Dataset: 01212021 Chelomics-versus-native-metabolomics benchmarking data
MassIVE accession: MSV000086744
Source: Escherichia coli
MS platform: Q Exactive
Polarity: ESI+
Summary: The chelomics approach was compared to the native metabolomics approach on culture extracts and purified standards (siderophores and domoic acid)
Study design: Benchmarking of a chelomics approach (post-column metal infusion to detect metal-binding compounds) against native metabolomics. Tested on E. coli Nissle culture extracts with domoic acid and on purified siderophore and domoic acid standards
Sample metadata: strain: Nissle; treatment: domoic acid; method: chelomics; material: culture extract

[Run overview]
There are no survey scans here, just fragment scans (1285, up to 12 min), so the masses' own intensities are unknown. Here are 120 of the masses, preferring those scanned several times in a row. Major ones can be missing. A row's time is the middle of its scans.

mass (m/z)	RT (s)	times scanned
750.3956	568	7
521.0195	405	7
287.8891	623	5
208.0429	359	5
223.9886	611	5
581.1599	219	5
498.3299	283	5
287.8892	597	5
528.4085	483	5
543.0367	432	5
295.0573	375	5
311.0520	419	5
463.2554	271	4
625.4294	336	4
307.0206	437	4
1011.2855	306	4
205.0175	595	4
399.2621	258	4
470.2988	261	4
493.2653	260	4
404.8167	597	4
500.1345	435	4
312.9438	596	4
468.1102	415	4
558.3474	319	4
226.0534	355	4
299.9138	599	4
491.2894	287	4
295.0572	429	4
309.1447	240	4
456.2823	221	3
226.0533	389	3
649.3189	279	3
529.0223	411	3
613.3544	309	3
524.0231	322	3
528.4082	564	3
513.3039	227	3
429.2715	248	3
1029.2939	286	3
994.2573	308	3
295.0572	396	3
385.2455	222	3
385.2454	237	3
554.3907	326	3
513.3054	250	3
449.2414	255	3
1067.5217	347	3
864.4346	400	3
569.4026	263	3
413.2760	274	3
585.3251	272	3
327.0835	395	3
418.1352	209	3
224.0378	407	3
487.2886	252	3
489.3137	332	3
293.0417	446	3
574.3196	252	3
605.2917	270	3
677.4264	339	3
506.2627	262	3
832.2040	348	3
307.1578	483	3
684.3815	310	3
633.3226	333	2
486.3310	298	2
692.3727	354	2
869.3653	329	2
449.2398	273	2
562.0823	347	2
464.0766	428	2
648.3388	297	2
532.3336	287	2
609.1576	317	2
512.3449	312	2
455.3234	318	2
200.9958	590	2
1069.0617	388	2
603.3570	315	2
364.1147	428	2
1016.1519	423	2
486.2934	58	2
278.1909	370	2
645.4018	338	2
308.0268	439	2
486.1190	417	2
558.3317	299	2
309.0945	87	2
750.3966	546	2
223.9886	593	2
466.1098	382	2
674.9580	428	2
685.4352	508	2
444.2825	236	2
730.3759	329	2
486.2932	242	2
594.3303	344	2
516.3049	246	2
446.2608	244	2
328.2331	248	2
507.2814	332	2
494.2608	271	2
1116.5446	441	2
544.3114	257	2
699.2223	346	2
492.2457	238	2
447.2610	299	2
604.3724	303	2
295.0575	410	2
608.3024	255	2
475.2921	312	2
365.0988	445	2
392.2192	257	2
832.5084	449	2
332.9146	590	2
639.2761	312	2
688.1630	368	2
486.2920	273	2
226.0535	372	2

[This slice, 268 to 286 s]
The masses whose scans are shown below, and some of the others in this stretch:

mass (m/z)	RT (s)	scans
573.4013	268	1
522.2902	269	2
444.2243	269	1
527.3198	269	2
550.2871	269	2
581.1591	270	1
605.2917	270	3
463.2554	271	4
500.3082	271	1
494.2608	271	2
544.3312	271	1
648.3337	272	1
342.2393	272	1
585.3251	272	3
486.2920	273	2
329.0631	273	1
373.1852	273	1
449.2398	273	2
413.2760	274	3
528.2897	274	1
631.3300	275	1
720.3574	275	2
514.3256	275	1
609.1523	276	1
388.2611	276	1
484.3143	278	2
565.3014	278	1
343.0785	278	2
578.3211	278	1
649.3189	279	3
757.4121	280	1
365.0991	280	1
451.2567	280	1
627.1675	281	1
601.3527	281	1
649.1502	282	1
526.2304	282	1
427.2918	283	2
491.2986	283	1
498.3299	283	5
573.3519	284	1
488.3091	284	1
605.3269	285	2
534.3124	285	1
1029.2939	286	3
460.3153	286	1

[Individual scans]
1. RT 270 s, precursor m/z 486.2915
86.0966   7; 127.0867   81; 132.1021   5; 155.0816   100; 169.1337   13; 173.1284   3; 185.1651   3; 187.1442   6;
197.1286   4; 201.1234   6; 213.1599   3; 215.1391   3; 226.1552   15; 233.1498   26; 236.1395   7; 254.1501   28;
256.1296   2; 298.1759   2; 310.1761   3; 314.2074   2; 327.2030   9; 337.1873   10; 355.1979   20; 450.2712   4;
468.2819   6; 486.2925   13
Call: Ion C22H40N5O7+, likely [M+H]+ of C22H39N5O7; structure open.
Fragment ions: 486.2925: C22H40N5O7+ precursor; 468.2819: C22H38N5O6+ (loss of H2O); 355.1979: C16H27N4O5+; 337.1873: C16H25N4O4+; 327.2030: C15H27N4O4+; 254.1501: C12H20N3O3+; 236.1395: C12H18N3O2+; 233.1498: C10H21N2O4+; 226.1552: C11H20N3O2+; 201.1234: C9H17N2O3+; 197.1286: C10H17N2O2+; 187.1442: C9H19N2O2+; 169.1337: C9H17N2O+; 155.0816: C7H11N2O2+; 132.1021: C6H14NO2+; 127.0867: C6H11N2O+; 86.0966: C5H12N+

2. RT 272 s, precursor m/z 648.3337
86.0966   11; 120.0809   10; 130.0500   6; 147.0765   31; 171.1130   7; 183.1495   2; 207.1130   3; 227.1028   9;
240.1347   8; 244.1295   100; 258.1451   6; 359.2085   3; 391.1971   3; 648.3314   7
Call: Ion formula C30H46N7O9+; adduct and structure open.
Fragment ions: 648.3314: C30H46N7O9+ precursor; 258.1451: C11H20N3O4+; 244.1295: C10H18N3O4+; 240.1347: C11H18N3O3+; 227.1028: C10H15N2O4+; 171.1130: C8H15N2O2+; 147.0765: C5H11N2O3+; 130.0500: C5H8NO3+; 120.0809: C8H10N+; 86.0966: C5H12N+

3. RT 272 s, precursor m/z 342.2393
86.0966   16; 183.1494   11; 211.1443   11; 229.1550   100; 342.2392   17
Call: [M+H]+ of diprotin A (C17H31N3O4); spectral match. CCC(C)C(N)C(=O)N1CCCC1C(=O)NC(C(=O)O)C(C)CC Isomers are not excluded.
Fragment ions: 342.2392: C17H32N3O4+ precursor; 229.1550: C11H21N2O3+; 211.1443: C11H19N2O2+; 183.1494: C10H19N2O+; 86.0966: C5H12N+

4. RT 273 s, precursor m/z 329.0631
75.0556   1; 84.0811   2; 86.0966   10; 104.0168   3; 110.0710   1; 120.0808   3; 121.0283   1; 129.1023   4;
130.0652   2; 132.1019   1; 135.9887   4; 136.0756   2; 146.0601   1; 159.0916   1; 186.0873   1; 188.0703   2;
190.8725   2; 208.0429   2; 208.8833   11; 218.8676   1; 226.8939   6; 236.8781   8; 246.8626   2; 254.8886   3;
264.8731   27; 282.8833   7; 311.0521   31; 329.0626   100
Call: Losses from the precursor: H2O to 311.0521. Small ions: 120.0808 C8H10N+, 86.0966 C5H12N+, 84.0811 C5H10N+.

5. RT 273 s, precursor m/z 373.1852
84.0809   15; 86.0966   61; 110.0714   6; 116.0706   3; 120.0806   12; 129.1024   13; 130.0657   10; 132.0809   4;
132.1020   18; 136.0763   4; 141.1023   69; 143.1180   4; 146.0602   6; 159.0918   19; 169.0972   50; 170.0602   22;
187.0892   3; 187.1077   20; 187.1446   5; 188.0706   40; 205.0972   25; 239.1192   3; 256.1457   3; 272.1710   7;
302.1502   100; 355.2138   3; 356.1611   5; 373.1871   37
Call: Tentatively CC(N)C(=O)N1CCCC1C(=O)NC(Cc1c[nH]c2ccccc12)C(=O)O or a related isomer (C19H24N4O4, [M+H]+).
Fragment ions: 373.1871: C19H25N4O4+ precursor; 356.1611: C19H22N3O4+ (loss of NH3); 302.1502: C16H20N3O3+ (loss of C3H5NO); 205.0972: C11H13N2O2+; 188.0706: C11H10NO2+; 187.1446: C9H19N2O2+; 187.1077: C8H15N2O3+; 170.0602: C11H8NO+; 169.0972: C8H13N2O2+; 159.0918: C10H11N2+; 146.0602: C9H8NO+; 143.1180: C7H15N2O+; 141.1023: C7H13N2O+; 132.1020: C6H14NO2+; 132.0809: C9H10N+; 130.0657: C9H8N+; 129.1024: C6H13N2O+; 120.0806: C8H10N+; 110.0714: C5H8N3+; 86.0966: C5H12N+; 84.0809: C5H10N+

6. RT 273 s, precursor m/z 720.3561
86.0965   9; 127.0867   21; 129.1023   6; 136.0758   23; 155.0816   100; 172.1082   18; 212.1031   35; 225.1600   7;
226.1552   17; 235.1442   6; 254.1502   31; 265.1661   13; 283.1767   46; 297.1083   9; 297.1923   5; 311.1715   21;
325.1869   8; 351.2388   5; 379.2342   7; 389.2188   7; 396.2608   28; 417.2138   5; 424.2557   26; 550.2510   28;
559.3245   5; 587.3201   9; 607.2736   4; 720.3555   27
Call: Ion C33H50N7O11+, likely [M+H]+ of C33H49N7O11; structure open.
Fragment ions: 720.3555: C33H50N7O11+ precursor; 607.2736: C27H39N6O10+; 550.2510: C25H36N5O9+; 254.1502: C12H20N3O3+; 235.1442: C13H19N2O2+; 226.1552: C11H20N3O2+; 225.1600: C12H21N2O2+; 212.1031: C9H14N3O3+; 172.1082: C7H14N3O2+; 155.0816: C7H11N2O2+; 136.0758: C8H10NO+; 129.1023: C6H13N2O+; 127.0867: C6H11N2O+; 86.0965: C5H12N+

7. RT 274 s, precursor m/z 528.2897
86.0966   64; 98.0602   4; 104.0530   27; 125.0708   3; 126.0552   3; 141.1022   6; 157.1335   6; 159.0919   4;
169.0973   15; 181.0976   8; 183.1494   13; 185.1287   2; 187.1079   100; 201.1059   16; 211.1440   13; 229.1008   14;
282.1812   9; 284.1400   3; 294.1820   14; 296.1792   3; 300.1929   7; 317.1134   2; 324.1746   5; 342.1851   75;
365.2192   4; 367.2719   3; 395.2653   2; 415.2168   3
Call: Ranked ion formulas (unconfirmed): C29H42N3O4S+, score 0.16. Small ions: 86.0966 C5H12N+.

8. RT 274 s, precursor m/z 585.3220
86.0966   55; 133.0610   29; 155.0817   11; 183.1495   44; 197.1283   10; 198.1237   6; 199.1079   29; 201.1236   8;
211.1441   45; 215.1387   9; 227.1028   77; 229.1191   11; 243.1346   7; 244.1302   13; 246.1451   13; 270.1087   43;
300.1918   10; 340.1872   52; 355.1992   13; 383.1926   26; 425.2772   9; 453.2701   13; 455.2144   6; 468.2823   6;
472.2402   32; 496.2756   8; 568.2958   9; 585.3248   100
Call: Ion C26H45N6O9+, likely [M+H]+ of C26H44N6O9; structure open.
Fragment ions: 585.3248: C26H45N6O9+ precursor; 568.2958: C26H42N5O9+ (loss of NH3); 496.2756: C23H38N5O7+ (loss of C3H7NO2); 472.2402: C20H34N5O8+; 468.2823: C22H38N5O6+; 455.2144: C20H31N4O8+; 453.2701: C22H37N4O6+; 383.1926: C17H27N4O6+; 355.1992: C16H27N4O5+; 340.1872: C16H26N3O5+; 300.1918: C14H26N3O4+; 270.1087: C11H16N3O5+; 246.1451: C10H20N3O4+; 244.1302: C10H18N3O4+; 227.1028: C10H15N2O4+; 215.1387: C10H19N2O3+; 211.1441: C11H19N2O2+; 201.1236: C9H17N2O3+; 199.1079: C9H15N2O3+; 198.1237: C9H16N3O2+; 197.1283: C10H17N2O2+; 183.1495: C10H19N2O+; 155.0817: C7H11N2O2+; 133.0610: C4H9N2O3+; 86.0966: C5H12N+

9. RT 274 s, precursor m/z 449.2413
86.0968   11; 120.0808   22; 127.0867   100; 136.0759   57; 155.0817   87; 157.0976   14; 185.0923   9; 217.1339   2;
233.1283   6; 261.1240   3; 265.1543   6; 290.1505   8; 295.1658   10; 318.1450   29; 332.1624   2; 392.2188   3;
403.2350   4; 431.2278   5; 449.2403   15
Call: Ion C22H33N4O6+, likely [M+H]+ of C22H32N4O6; structure open. Likely class: Polypeptides.
Fragment ions: 449.2403: C22H33N4O6+ precursor; 431.2278: C22H31N4O5+ (loss of H2O); 403.2350: C21H31N4O4+ (loss of CH2O2); 318.1450: C16H20N3O4+; 295.1658: C15H23N2O4+; 290.1505: C15H20N3O3+; 265.1543: C14H21N2O3+; 233.1283: C13H17N2O2+; 185.0923: C8H13N2O3+; 157.0976: C7H13N2O2+; 155.0817: C7H11N2O2+; 136.0759: C8H10NO+; 127.0867: C6H11N2O+; 120.0808: C8H10N+; 86.0968: C5H12N+
Candidates for C22H32N4O6 [M+H]+, with the chance of each: CCC(C)C(NC(=O)C(Cc1ccc(O)cc1)NC(=O)C1CCCN1C(=O)CN)C(=O)O (in silico) (9%); CC(C)CC(NC(=O)C(Cc1ccc(O)cc1)NC(=O)C1CCCN1C(=O)CN)C(=O)O (in silico) (6%); something else (85%)

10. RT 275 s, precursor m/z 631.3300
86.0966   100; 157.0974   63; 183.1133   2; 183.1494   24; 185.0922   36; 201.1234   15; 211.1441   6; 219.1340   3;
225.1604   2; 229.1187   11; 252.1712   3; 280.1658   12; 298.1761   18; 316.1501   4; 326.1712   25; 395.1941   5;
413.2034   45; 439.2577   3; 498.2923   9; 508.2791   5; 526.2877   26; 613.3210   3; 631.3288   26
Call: Ion C27H47N6O11+, likely [M+H]+ of C27H46N6O11; structure open. Likely class: Polypeptides.
Fragment ions: 631.3288: C27H47N6O11+ precursor; 526.2877: C24H40N5O8+; 508.2791: C24H38N5O7+; 395.1941: C18H27N4O6+; 326.1712: C15H24N3O5+; 298.1761: C14H24N3O4+; 280.1658: C14H22N3O3+; 211.1441: C11H19N2O2+; 201.1234: C9H17N2O3+; 185.0922: C8H13N2O3+; 183.1494: C10H19N2O+; 157.0974: C7H13N2O2+; 86.0966: C5H12N+

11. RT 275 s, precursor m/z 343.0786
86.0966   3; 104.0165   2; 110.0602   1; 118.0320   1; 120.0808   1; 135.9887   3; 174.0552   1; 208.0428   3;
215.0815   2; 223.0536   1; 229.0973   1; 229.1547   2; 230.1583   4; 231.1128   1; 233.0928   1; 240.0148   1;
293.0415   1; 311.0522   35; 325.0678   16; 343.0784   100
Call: Ion C14H19N2O4S2+, likely [M+H]+ of C14H18N2O4S2; structure open.
Fragment ions: 343.0784: C14H19N2O4S2+ precursor; 325.0678: C14H17N2O3S2+ (loss of H2O); 311.0522: C13H15N2O3S2+ (loss of CH4O); 215.0815: C12H11N2O2+; 208.0428: C10H10NO2S+; 135.9887: C3H6NOS2+; 104.0165: C3H6NOS+; 86.0966: C5H12N+

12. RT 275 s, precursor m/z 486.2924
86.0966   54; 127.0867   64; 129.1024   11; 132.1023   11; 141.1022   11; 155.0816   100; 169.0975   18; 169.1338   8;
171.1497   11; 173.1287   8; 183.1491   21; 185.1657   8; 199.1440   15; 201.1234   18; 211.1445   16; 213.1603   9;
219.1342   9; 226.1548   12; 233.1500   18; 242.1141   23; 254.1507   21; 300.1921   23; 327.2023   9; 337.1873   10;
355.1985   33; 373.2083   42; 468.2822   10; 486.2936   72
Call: Ion C22H40N5O7+, likely [M+H]+ of C22H39N5O7; structure open.
Fragment ions: 486.2936: C22H40N5O7+ precursor; 468.2822: C22H38N5O6+ (loss of H2O); 373.2083: C16H29N4O6+; 355.1985: C16H27N4O5+; 337.1873: C16H25N4O4+; 327.2023: C15H27N4O4+; 300.1921: C14H26N3O4+; 254.1507: C12H20N3O3+; 242.1141: C10H16N3O4+; 233.1500: C10H21N2O4+; 226.1548: C11H20N3O2+; 219.1342: C9H19N2O4+; 213.1603: C11H21N2O2+; 211.1445: C11H19N2O2+; 201.1234: C9H17N2O3+; 199.1440: C10H19N2O2+; 185.1657: C10H21N2O+; 183.1491: C10H19N2O+; 173.1287: C8H17N2O2+; 171.1497: C9H19N2O+; 169.1338: C9H17N2O+; 169.0975: C8H13N2O2+; 155.0816: C7H11N2O2+; 141.1022: C7H13N2O+; 132.1023: C6H14NO2+; 129.1024: C6H13N2O+; 127.0867: C6H11N2O+; 86.0966: C5H12N+

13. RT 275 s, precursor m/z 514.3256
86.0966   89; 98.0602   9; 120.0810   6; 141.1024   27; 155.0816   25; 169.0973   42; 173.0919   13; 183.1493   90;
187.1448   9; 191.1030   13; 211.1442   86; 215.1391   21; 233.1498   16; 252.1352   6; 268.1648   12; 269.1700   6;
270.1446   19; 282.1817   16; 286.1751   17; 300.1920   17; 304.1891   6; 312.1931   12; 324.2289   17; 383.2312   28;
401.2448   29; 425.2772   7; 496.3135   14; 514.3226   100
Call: Ion C24H44N5O7+, likely [M+H]+ of C24H43N5O7; structure open.
Fragment ions: 514.3226: C24H44N5O7+ precursor; 496.3135: C24H42N5O6+ (loss of H2O); 425.2772: C21H37N4O5+ (loss of C3H7NO2); 401.2448: C23H33N2O4+; 324.2289: C17H30N3O3+; 312.1931: C15H26N3O4+; 300.1920: C14H26N3O4+; 286.1751: C13H24N3O4+; 282.1817: C14H24N3O3+; 270.1446: C12H20N3O4+; 268.1648: C13H22N3O3+; 252.1352: C12H18N3O3+; 233.1498: C10H21N2O4+; 215.1391: C10H19N2O3+; 211.1442: C11H19N2O2+; 191.1030: C7H15N2O4+; 187.1448: C9H19N2O2+; 183.1493: C10H19N2O+; 173.0919: C7H13N2O3+; 169.0973: C8H13N2O2+; 155.0816: C7H11N2O2+; 141.1024: C7H13N2O+; 120.0810: C8H10N+; 98.0602: C5H8NO+; 86.0966: C5H12N+

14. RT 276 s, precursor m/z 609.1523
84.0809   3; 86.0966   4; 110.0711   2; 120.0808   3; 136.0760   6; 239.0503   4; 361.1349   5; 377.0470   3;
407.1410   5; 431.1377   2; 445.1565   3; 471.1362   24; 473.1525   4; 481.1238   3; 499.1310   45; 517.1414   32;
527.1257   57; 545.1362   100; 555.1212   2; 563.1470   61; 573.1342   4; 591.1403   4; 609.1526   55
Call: Ranked ion formulas (unconfirmed): C21H29N4O17+, score 0.25. Losses from the precursor: CH2O2 to 563.1470, CH2O2 + H2O to 545.1362. Small ions: 136.0760 C8H10NO+.

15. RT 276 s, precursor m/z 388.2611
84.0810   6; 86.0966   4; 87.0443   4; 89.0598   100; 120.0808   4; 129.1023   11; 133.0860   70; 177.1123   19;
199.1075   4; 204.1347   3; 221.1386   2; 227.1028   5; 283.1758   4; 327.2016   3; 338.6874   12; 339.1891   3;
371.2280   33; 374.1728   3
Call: Small ions: 133.0860 C6H13O3+, 89.0598 C4H9O2+, 84.0810 C5H10N+.

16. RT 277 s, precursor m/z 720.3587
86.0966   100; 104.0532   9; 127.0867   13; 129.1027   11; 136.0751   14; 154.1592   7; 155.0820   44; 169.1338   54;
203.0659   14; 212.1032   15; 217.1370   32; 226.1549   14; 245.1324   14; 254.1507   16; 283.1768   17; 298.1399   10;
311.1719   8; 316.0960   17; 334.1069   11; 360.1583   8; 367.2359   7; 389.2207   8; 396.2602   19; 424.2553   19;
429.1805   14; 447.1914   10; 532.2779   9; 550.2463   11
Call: Ion C33H50N7O11+, likely [M+H]+ of C33H49N7O11; structure open. This scan alone may not settle the call.
Fragment ions: 254.1507: C12H20N3O3+; 245.1324: C19H17+; 226.1549: C11H20N3O2+; 212.1032: C9H14N3O3+; 203.0659: C7H11N2O5+; 169.1338: C9H17N2O+; 155.0820: C7H11N2O2+; 154.1592: C10H20N+; 136.0751: C8H10NO+; 129.1027: C6H13N2O+; 127.0867: C6H11N2O+; 86.0966: C5H12N+

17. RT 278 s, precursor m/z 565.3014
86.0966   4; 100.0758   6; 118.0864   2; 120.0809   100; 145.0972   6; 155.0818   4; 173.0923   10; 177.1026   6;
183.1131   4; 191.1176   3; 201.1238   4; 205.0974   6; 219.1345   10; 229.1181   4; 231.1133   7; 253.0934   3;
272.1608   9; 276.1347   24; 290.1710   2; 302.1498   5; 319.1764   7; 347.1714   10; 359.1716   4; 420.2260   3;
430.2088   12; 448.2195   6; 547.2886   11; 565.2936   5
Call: Tentative composition C26H41N6O8+.
Fragment ions: 565.2936: C26H41N6O8+ precursor; 547.2886: C26H39N6O7+ (loss of H2O); 448.2195: C21H30N5O6+; 430.2088: C21H28N5O5+; 302.1498: C16H20N3O3+; 276.1347: C14H18N3O3+; 272.1608: C12H22N3O4+; 231.1133: C13H15N2O2+; 205.0974: C11H13N2O2+; 201.1238: C9H17N2O3+; 177.1026: C10H13N2O+; 173.0923: C7H13N2O3+; 155.0818: C7H11N2O2+; 145.0972: C6H13N2O2+; 120.0809: C8H10N+; 100.0758: C5H10NO+

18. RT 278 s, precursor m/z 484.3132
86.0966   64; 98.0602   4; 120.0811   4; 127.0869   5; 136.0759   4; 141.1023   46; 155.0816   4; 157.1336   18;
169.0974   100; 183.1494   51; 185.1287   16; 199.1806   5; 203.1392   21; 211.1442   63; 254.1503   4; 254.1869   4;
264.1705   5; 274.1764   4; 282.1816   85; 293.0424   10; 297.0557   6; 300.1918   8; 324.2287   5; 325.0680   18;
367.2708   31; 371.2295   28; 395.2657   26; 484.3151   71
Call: Ion C23H42N5O6+, likely [M+H]+ of C23H41N5O6; structure open.
Fragment ions: 484.3151: C23H42N5O6+ precursor; 395.2657: C20H35N4O4+ (loss of C3H7NO2); 371.2295: C17H31N4O5+; 367.2708: C19H35N4O3+; 324.2287: C17H30N3O3+; 300.1918: C14H26N3O4+; 282.1816: C14H24N3O3+; 274.1764: C12H24N3O4+; 264.1705: C14H22N3O2+; 254.1869: C13H24N3O2+; 254.1503: C12H20N3O3+; 211.1442: C11H19N2O2+; 203.1392: C9H19N2O3+; 199.1806: C11H23N2O+; 185.1287: C9H17N2O2+; 183.1494: C10H19N2O+; 169.0974: C8H13N2O2+; 157.1336: C8H17N2O+; 141.1023: C7H13N2O+; 127.0869: C6H11N2O+; 98.0602: C5H8NO+; 86.0966: C5H12N+
Candidates for C23H41N5O6 [M+H]+, with the chance of each: CCC(C)C(N)C(=O)N1CCCC1C(=O)NC(C)C(=O)NC(C(=O)NC(C)C(=O)O)C(C)CC (in silico) (9%); CCC(C)C(NC(=O)C(C)NC(=O)C1CCCN1C(=O)C(N)CC(C)C)C(=O)NC(C)C(=O)O (in silico) (3%); something else (88%)

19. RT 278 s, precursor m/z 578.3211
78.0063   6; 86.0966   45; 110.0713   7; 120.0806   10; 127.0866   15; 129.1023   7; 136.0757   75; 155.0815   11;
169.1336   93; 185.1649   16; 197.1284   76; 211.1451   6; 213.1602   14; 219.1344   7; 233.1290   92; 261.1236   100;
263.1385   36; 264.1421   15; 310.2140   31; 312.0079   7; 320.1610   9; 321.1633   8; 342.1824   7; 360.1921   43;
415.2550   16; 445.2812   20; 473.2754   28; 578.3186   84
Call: Ion C28H44N5O8+, likely [M+H]+ of C28H43N5O8; structure open. Likely class: Polypeptides.
Fragment ions: 578.3186: C28H44N5O8+ precursor; 473.2754: C25H37N4O5+; 415.2550: C19H35N4O6+; 360.1921: C19H26N3O4+; 342.1824: C19H24N3O3+; 320.1610: C16H22N3O4+; 310.2140: C16H28N3O3+; 263.1385: C14H19N2O3+; 261.1236: C14H17N2O3+; 233.1290: C13H17N2O2+; 219.1344: C9H19N2O4+; 213.1602: C11H21N2O2+; 211.1451: C11H19N2O2+; 197.1284: C10H17N2O2+; 185.1649: C10H21N2O+; 169.1336: C9H17N2O+; 155.0815: C7H11N2O2+; 136.0757: C8H10NO+; 129.1023: C6H13N2O+; 127.0866: C6H11N2O+; 120.0806: C8H10N+; 110.0713: C5H8N3+; 86.0966: C5H12N+

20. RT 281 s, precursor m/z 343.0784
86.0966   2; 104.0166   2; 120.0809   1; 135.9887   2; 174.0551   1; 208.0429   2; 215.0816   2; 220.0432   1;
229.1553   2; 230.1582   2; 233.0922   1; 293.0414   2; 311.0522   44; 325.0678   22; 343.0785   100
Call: Ion C14H19N2O4S2+, likely [M+H]+ of C14H18N2O4S2; structure open.
Fragment ions: 343.0785: C14H19N2O4S2+ precursor; 325.0678: C14H17N2O3S2+ (loss of H2O); 311.0522: C13H15N2O3S2+ (loss of CH4O); 215.0816: C12H11N2O2+; 208.0429: C10H10NO2S+; 135.9887: C3H6NOS2+; 104.0166: C3H6NOS+; 86.0966: C5H12N+

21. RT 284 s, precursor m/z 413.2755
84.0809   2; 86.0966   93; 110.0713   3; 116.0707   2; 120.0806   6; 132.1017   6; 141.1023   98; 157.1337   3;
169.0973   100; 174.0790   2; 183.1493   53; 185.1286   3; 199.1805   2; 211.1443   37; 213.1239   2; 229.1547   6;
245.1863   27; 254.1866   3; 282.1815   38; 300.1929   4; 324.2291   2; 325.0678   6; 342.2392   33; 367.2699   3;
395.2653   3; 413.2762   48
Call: Ion C20H37N4O5+, likely [M+H]+ of C20H36N4O5; structure open.
Fragment ions: 413.2762: C20H37N4O5+ precursor; 342.2392: C17H32N3O4+ (loss of C3H5NO); 300.1929: C14H26N3O4+; 282.1815: C14H24N3O3+; 245.1863: C12H25N2O3+; 229.1547: C11H21N2O3+; 211.1443: C11H19N2O2+; 183.1493: C10H19N2O+; 169.0973: C8H13N2O2+; 141.1023: C7H13N2O+; 132.1017: C6H14NO2+; 120.0806: C8H10N+; 86.0966: C5H12N+

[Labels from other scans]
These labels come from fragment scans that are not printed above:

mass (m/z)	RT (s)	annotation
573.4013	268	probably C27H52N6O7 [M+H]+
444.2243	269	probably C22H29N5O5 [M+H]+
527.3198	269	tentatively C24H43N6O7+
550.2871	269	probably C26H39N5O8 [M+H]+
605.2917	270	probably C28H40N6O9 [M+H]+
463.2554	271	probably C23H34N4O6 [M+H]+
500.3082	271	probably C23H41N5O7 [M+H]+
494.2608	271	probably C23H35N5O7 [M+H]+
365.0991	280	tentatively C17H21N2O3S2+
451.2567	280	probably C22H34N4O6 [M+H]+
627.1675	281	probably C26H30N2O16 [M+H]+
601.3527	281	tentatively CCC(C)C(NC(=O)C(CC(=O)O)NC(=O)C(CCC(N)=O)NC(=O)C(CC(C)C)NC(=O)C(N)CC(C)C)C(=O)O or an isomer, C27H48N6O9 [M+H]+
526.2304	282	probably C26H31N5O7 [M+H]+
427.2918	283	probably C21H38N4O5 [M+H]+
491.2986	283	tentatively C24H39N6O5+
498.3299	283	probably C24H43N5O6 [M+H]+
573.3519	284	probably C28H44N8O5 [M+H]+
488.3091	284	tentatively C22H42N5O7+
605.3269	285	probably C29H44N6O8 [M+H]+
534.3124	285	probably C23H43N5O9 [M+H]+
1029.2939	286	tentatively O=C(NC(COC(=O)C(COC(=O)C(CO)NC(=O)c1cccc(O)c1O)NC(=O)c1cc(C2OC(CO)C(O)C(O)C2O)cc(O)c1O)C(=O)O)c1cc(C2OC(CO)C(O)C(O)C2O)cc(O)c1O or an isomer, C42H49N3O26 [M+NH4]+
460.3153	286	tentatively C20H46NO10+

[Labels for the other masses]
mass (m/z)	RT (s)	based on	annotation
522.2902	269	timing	probably [M+Na]+ of the molecule that gives 500.3082 (C23H41N5O7)
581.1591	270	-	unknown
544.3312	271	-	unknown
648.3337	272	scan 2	C30H46N7O9+
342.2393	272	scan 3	putatively diprotin A or an isomer, C17H31N3O4 [M+H]+
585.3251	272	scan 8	probably C26H44N6O9 [M+H]+
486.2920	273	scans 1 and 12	probably C22H39N5O7 [M+H]+
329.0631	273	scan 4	unknown
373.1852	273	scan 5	tentatively CC(N)C(=O)N1CCCC1C(=O)NC(Cc1c[nH]c2ccccc12)C(=O)O or an isomer, C19H24N4O4 [M+H]+
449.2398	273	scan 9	probably C22H32N4O6 [M+H]+
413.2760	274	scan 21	probably C20H36N4O5 [M+H]+
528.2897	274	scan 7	unknown
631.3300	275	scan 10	probably C27H46N6O11 [M+H]+
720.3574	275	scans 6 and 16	probably C33H49N7O11 [M+H]+
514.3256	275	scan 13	probably C24H43N5O7 [M+H]+
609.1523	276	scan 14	unknown
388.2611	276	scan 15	unknown
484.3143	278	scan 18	probably C23H41N5O6 [M+H]+
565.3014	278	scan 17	tentatively C26H41N6O8+
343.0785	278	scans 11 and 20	probably C14H18N2O4S2 [M+H]+
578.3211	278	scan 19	probably C28H43N5O8 [M+H]+
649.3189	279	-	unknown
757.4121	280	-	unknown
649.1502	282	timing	probably [M+Na]+ of the molecule that gives 627.1675 (C26H30N2O16)

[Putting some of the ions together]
- At 271 s, 2 masses probably come from one molecule, C23H41N5O7: 500.3082 [M+H]+ and 522.2902 [M+Na]+.
- At 281 s, 2 masses probably come from one molecule, C26H30N2O16: 627.1675 [M+H]+ and 649.1502 [M+Na]+.